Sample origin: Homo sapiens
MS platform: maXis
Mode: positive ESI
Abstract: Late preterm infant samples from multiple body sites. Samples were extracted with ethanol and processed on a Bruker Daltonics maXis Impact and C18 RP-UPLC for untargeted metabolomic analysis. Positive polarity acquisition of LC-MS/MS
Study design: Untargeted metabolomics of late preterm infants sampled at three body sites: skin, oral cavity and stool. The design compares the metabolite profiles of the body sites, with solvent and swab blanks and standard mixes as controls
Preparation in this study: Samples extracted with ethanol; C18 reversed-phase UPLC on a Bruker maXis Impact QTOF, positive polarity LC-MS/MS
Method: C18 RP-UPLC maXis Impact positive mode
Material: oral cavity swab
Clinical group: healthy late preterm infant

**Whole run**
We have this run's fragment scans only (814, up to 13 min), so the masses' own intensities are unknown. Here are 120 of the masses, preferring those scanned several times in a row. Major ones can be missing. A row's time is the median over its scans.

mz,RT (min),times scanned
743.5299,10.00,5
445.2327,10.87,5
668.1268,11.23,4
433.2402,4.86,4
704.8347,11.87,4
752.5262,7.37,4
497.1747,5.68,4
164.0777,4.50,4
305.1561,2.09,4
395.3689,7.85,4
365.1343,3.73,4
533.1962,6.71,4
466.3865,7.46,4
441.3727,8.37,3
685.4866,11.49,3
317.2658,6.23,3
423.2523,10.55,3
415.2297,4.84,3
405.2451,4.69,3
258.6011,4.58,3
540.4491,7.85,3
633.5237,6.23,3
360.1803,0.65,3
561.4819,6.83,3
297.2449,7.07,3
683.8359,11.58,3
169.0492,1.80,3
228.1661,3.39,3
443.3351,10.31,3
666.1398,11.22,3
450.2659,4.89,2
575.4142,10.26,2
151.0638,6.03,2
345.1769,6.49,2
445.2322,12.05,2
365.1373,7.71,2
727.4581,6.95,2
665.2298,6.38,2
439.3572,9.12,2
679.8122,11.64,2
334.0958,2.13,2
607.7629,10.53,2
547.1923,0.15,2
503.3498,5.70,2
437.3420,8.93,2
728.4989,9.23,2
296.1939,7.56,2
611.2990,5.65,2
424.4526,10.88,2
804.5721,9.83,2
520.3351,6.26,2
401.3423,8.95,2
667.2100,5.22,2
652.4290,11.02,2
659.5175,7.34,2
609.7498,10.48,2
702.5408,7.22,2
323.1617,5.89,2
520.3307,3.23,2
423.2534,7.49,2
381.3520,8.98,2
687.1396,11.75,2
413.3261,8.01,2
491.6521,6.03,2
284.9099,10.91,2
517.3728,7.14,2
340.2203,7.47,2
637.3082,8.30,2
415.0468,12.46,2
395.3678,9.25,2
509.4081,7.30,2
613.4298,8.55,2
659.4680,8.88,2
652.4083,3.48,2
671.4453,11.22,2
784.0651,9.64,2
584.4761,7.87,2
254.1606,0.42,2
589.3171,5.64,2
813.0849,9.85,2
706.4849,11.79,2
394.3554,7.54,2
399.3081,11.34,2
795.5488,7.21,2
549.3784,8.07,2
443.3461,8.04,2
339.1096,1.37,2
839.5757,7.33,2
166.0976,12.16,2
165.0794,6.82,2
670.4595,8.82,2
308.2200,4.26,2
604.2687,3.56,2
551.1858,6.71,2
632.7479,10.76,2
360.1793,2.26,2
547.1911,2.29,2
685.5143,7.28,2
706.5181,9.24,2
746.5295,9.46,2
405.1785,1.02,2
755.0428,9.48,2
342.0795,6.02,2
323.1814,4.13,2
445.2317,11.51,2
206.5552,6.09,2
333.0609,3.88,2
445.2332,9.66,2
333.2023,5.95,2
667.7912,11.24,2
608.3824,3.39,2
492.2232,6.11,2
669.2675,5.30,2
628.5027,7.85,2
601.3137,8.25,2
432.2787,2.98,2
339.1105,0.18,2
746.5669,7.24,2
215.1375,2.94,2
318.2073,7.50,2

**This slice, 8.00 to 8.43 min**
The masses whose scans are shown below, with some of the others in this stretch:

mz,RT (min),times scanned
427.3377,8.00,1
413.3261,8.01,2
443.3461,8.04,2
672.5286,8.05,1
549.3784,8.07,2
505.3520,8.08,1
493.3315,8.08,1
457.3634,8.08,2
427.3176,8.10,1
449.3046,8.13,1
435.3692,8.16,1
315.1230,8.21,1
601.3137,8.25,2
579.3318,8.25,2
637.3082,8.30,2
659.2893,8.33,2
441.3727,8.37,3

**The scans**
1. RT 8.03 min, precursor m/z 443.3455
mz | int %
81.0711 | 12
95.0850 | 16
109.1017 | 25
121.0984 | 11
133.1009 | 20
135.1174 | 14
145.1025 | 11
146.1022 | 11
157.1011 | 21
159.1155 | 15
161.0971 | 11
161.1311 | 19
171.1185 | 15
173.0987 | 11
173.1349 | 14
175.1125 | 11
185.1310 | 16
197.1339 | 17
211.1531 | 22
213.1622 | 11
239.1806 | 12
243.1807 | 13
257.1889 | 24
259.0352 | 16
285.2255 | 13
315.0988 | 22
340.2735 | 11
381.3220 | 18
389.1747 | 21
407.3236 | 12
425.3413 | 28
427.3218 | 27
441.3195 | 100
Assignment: Precursor loses 2 H2O to 407.3236. Fragments with one fitting formula: 135.1174 C10H15+, 109.1017 C8H13+, 81.0711 C6H9+.

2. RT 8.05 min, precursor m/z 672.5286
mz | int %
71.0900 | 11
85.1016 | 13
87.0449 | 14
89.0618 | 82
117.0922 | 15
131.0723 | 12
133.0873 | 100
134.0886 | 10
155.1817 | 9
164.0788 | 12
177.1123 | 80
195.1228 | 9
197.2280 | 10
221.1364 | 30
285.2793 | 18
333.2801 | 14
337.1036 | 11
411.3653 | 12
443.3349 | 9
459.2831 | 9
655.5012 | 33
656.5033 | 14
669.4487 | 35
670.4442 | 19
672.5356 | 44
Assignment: Likely formula C34H70O11 ([M+NH4]+, ion C34H74NO11+).
Possible structures for C34H70O11 [M+NH4]+ (probability):
- CCCCCCCCCCCCCCOCCOCCOCCOCCOCCOCCOCCOCCOCCOCCO (0.29)
- CCCCCCCCOCCOCCOCCOCCOCCOCCOCCOCCOCCOCCOCCCCCC (0.04)
- something else (0.67)
Peak assignments:
- 85.1016 C6H13+
- 87.0449 C4H7O2+
- 117.0922 C6H13O2+
- 133.0873 C6H13O3+
- 177.1123 C8H17O4+
- 195.1228 C8H19O5+
- 197.2280 C14H29+
- 221.1364 C10H21O5+
- 285.2793 C18H37O2+
- 333.2801 C22H37O2+
- 459.2831 C20H43O11+
- 655.5012 C34H71O11+ (loss of NH3)

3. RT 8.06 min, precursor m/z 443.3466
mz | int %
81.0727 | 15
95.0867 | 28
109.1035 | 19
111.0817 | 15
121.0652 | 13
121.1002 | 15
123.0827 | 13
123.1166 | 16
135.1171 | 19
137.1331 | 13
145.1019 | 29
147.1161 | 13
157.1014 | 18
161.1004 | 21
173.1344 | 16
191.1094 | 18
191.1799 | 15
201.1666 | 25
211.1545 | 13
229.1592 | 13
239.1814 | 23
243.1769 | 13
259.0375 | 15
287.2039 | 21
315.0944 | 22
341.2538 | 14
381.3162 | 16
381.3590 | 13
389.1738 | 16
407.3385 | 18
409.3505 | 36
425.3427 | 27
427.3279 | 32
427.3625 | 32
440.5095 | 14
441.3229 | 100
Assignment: Fragments with one fitting formula: 137.1331 C10H17+, 135.1171 C10H15+, 95.0867 C7H11+.

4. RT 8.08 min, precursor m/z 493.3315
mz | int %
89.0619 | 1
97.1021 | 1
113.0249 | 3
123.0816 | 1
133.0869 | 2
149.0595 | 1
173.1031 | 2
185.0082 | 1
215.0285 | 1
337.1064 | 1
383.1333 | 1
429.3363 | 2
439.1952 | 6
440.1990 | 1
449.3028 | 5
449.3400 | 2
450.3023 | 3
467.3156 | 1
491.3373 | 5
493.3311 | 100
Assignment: Tentative composition C30H46NaO4+. This ion alone may not settle the call.

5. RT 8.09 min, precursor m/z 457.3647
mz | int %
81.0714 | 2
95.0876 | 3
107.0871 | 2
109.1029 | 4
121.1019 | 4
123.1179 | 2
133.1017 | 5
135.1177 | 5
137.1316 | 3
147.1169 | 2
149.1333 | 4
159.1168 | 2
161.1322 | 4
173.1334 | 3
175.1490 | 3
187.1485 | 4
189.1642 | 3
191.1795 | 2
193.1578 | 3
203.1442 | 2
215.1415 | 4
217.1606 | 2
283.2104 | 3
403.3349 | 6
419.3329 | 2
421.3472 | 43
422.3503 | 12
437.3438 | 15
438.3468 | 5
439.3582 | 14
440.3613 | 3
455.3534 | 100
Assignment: Tentative composition C30H47O3+. What was isolated is the M+2 isotope of that ion.

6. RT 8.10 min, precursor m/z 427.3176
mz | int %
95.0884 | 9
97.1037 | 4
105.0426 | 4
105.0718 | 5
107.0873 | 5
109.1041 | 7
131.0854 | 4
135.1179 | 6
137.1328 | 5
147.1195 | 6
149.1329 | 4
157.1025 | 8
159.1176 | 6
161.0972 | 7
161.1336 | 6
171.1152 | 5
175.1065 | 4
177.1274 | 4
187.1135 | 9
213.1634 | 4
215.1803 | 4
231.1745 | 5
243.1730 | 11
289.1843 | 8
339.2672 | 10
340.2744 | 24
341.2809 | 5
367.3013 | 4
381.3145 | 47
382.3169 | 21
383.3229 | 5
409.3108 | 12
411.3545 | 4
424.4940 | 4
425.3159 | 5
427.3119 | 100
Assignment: Tentative formulas, best first: C23H43N2O5+ 0.71; C26H44NaO3+ 0.25. The first would be C23H42N2O5 as [M+H]+. Under C23H43N2O5+: peaks explained: 381.3145 C22H41N2O3+, 341.2809 C19H37N2O3+, 339.2672 C19H35N2O3+, 231.1745 C16H23O+, 215.1803 C16H23+, 213.1634 C16H21+, 187.1135 C13H15O+, 177.1274 C12H17O+, 175.1065 C7H15N2O3+, 171.1152 C13H15+, 161.1336 C12H17+, 161.0972 C11H13O+, 159.1176 C12H15+, 157.1025 C12H13+, 149.1329 C11H17+, 137.1328 C10H17+, 135.1179 C10H15+, 131.0854 C10H11+.

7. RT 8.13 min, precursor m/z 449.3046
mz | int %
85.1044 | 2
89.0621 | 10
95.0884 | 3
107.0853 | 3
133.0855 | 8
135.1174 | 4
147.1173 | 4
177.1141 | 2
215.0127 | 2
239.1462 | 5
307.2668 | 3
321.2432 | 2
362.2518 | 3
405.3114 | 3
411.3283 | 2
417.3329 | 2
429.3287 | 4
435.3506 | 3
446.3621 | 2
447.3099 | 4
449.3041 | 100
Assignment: The ion is C28H42NaO3+. This ion alone may not settle the call.

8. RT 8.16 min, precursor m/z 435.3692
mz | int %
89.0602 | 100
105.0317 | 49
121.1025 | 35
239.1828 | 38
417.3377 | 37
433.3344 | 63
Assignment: Tentative composition C24H51O6+. This ion alone may not settle the call.
Peak assignments:
- 105.0317 C7H5O+
- 121.1025 C9H13+

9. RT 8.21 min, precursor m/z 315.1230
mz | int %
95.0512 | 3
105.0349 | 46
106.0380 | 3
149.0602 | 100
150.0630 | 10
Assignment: [M+H]+ of C18H18O5; probably Diethylene glycol dibenzoate, O=C(OCCOCCOC(=O)c1ccccc1)c1ccccc1 or a near isomer.
Possible structures for C18H18O5 [M+H]+ (probability):
- Diethylene glycol dibenzoate, O=C(OCCOCCOC(=O)c1ccccc1)c1ccccc1 (0.42)
- something else (0.58)
Peak assignments:
- 105.0349 C7H5O+
- 149.0602 C9H9O2+

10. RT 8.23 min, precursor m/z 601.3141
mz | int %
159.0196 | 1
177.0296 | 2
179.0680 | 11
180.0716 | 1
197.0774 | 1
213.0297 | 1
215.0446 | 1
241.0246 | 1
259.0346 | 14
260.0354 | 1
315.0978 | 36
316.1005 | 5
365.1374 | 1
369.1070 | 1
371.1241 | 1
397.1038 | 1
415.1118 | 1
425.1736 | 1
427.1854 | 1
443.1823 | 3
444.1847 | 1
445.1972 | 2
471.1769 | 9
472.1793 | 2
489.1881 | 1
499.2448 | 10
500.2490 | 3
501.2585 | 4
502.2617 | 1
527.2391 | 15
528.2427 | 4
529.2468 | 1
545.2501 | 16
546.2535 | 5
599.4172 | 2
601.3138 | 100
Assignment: Likely formula C28H51O10P ([M+Na]+, ion C28H51NaO10P+). A better scan would help confirm this.
Peak assignments:
- 443.1823 C19H33NaO8P+
- 471.1769 C20H33NaO9P+
- 527.2391 C24H41NaO9P+ (loss of C4H10O)
- 545.2501 C24H43NaO10P+ (loss of C4H8)
- 601.3138 precursor

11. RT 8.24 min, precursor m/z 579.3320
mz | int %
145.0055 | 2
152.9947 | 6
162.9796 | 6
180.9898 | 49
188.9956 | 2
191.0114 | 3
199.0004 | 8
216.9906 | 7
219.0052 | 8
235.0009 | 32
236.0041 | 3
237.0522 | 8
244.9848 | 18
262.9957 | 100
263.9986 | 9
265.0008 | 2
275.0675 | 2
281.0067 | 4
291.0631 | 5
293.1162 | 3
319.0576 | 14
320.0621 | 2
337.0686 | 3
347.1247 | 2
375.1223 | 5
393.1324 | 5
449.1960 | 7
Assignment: Elutes with scan 10, and the two masses fit one molecule, C28H51O10P, as [M+Na]+ there and [M+H]+ here. So this ion is probably C28H52O10P+.
Possible structures for C28H51O10P [M+H]+ (probability):
- CCCCOC(=O)CC(C(=O)OCCCC)P(=O)(OCCCC)C(CC(=O)OCCCC)C(=O)OCCCC (in silico) (0.13)
- something else (0.87)
Peak assignments:
- 152.9947 C3H6O5P+
- 162.9796 C4H4O5P+
- 180.9898 C4H6O6P+
- 216.9906 C7H6O6P+
- 244.9848 C8H6O7P+
- 393.1324 C16H26O9P+
- 449.1960 C20H34O9P+

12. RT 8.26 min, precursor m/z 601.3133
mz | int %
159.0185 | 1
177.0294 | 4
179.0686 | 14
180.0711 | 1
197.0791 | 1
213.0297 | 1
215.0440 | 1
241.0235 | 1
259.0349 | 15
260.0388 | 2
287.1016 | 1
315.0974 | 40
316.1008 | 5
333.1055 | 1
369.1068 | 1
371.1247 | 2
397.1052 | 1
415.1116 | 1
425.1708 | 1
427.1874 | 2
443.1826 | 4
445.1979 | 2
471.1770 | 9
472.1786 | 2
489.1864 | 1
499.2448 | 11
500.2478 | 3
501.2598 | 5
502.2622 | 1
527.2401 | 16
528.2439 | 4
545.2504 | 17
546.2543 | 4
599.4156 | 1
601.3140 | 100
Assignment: Likely formula C28H51O10P ([M+Na]+, ion C28H51NaO10P+). A better scan would help confirm this.
Peak assignments:
- 427.1874 C19H33NaO7P+
- 443.1826 C19H33NaO8P+
- 471.1770 C20H33NaO9P+
- 527.2401 C24H41NaO9P+ (loss of C4H10O)
- 545.2504 C24H43NaO10P+ (loss of C4H8)
- 601.3140 precursor

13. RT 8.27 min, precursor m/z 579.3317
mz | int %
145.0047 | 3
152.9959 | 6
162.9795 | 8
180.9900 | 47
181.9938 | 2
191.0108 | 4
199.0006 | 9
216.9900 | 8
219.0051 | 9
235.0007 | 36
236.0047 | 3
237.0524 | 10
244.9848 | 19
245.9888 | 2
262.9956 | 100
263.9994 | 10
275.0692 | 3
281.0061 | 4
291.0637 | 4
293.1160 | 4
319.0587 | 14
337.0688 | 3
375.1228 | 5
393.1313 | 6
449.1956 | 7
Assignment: Comes out with scan 10, and the two masses fit one molecule, C28H51O10P, as [M+Na]+ there and [M+H]+ here. The ion is then C28H52O10P+.
Possible structures for C28H51O10P [M+H]+ (probability):
- CCCCOC(=O)CC(C(=O)OCCCC)P(=O)(OCCCC)C(CC(=O)OCCCC)C(=O)OCCCC (in silico) (0.13)
- something else (0.87)
Peak assignments:
- 152.9959 C3H6O5P+
- 162.9795 C4H4O5P+
- 180.9900 C4H6O6P+
- 216.9900 C7H6O6P+
- 244.9848 C8H6O7P+
- 393.1313 C16H26O9P+
- 449.1956 C20H34O9P+

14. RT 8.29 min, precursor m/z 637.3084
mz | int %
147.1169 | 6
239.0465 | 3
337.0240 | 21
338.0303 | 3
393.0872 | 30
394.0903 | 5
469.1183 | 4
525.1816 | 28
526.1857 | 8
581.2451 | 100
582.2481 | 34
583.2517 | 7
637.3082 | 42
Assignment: Precursor loses C4H8 to 581.2451. Tentative formulas, best first: C29H49O15+ 0.36.

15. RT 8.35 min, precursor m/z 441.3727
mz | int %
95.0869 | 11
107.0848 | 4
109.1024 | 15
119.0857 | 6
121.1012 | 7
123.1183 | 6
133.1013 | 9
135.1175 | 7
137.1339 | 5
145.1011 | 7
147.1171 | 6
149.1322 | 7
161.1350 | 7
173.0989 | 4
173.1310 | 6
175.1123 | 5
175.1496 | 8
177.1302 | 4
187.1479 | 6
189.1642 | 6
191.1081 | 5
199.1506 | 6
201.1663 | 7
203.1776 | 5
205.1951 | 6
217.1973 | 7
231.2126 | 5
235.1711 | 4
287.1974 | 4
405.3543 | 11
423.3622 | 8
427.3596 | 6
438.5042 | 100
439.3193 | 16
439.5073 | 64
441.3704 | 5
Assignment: The ion is C30H49O2+. A better scan would help confirm this. Much of the strong signal is not assigned to this ion.

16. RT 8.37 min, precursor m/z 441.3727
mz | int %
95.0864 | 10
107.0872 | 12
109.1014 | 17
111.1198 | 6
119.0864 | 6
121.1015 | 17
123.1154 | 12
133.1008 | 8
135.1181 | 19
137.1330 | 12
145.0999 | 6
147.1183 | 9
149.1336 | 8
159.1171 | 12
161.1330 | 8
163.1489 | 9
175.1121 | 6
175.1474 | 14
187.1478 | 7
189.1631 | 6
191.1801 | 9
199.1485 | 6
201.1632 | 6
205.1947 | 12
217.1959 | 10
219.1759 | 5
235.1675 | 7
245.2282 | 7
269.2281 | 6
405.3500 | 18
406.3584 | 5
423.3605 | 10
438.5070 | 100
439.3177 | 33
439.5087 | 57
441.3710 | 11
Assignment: The ion is C30H49O2+. A better scan would help confirm this.

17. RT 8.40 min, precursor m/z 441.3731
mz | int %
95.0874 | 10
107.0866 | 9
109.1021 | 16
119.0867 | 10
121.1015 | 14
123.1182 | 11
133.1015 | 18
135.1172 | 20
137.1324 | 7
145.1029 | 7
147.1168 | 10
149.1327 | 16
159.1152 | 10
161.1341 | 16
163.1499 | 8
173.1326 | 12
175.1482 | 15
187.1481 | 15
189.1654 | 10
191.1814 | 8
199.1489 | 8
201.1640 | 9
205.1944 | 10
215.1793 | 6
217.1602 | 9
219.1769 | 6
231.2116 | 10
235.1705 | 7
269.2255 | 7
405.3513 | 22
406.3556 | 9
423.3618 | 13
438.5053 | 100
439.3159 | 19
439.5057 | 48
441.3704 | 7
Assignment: The ion is C30H49O2+. A better scan would help confirm this.
Peak assignments:
- 107.0866 C8H11+
- 109.1021 C8H13+
- 119.0867 C9H11+
- 121.1015 C9H13+
- 123.1182 C9H15+
- 133.1015 C10H13+
- 135.1172 C10H15+
- 137.1324 C10H17+
- 147.1168 C11H15+
- 149.1327 C11H17+
- 159.1152 C12H15+
- 161.1341 C12H17+
- 173.1326 C13H17+
- 175.1482 C13H19+
- 187.1481 C14H19+
- 189.1654 C14H21+
- 199.1489 C15H19+
- 201.1640 C15H21+
- 205.1944 C15H25+
- 215.1793 C16H23+
- 217.1602 C15H21O+
- 231.2116 C17H27+
- 235.1705 C15H23O2+
- 269.2255 C20H29+
- 405.3513 C30H45+ (loss of 2 H2O)
- 423.3618 C30H47O+ (loss of H2O)
- 441.3704 precursor

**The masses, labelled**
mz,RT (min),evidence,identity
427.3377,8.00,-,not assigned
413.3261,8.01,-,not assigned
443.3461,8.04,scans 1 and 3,not assigned
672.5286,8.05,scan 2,probably C34H70O11 [M+NH4]+
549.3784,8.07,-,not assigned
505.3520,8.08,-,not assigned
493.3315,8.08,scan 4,tentatively C30H46NaO4+
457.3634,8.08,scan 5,perhaps an isotope peak of C30H47O3+
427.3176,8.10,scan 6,not assigned
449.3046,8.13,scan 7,probably C28H42NaO3+
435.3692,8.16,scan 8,tentatively C24H51O6+
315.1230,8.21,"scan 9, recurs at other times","likely Diethylene glycol dibenzoate or an isomer, C18H18O5 [M+H]+, usually a lab contaminant (perhaps background, or a peak's tail)"
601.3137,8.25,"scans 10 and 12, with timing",probably [M+Na]+ of the molecule that gives 579.3318 (C28H51O10P)
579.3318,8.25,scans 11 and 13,probably C28H51O10P [M+H]+
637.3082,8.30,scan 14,not assigned
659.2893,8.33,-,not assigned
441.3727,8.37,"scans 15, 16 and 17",probably C30H49O2+ (the spectrum may be mixed)

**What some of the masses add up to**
- At 8.25 min, 2 masses probably come from one molecule, C28H51O10P: 579.3318 [M+H]+ and 601.3137 [M+Na]+.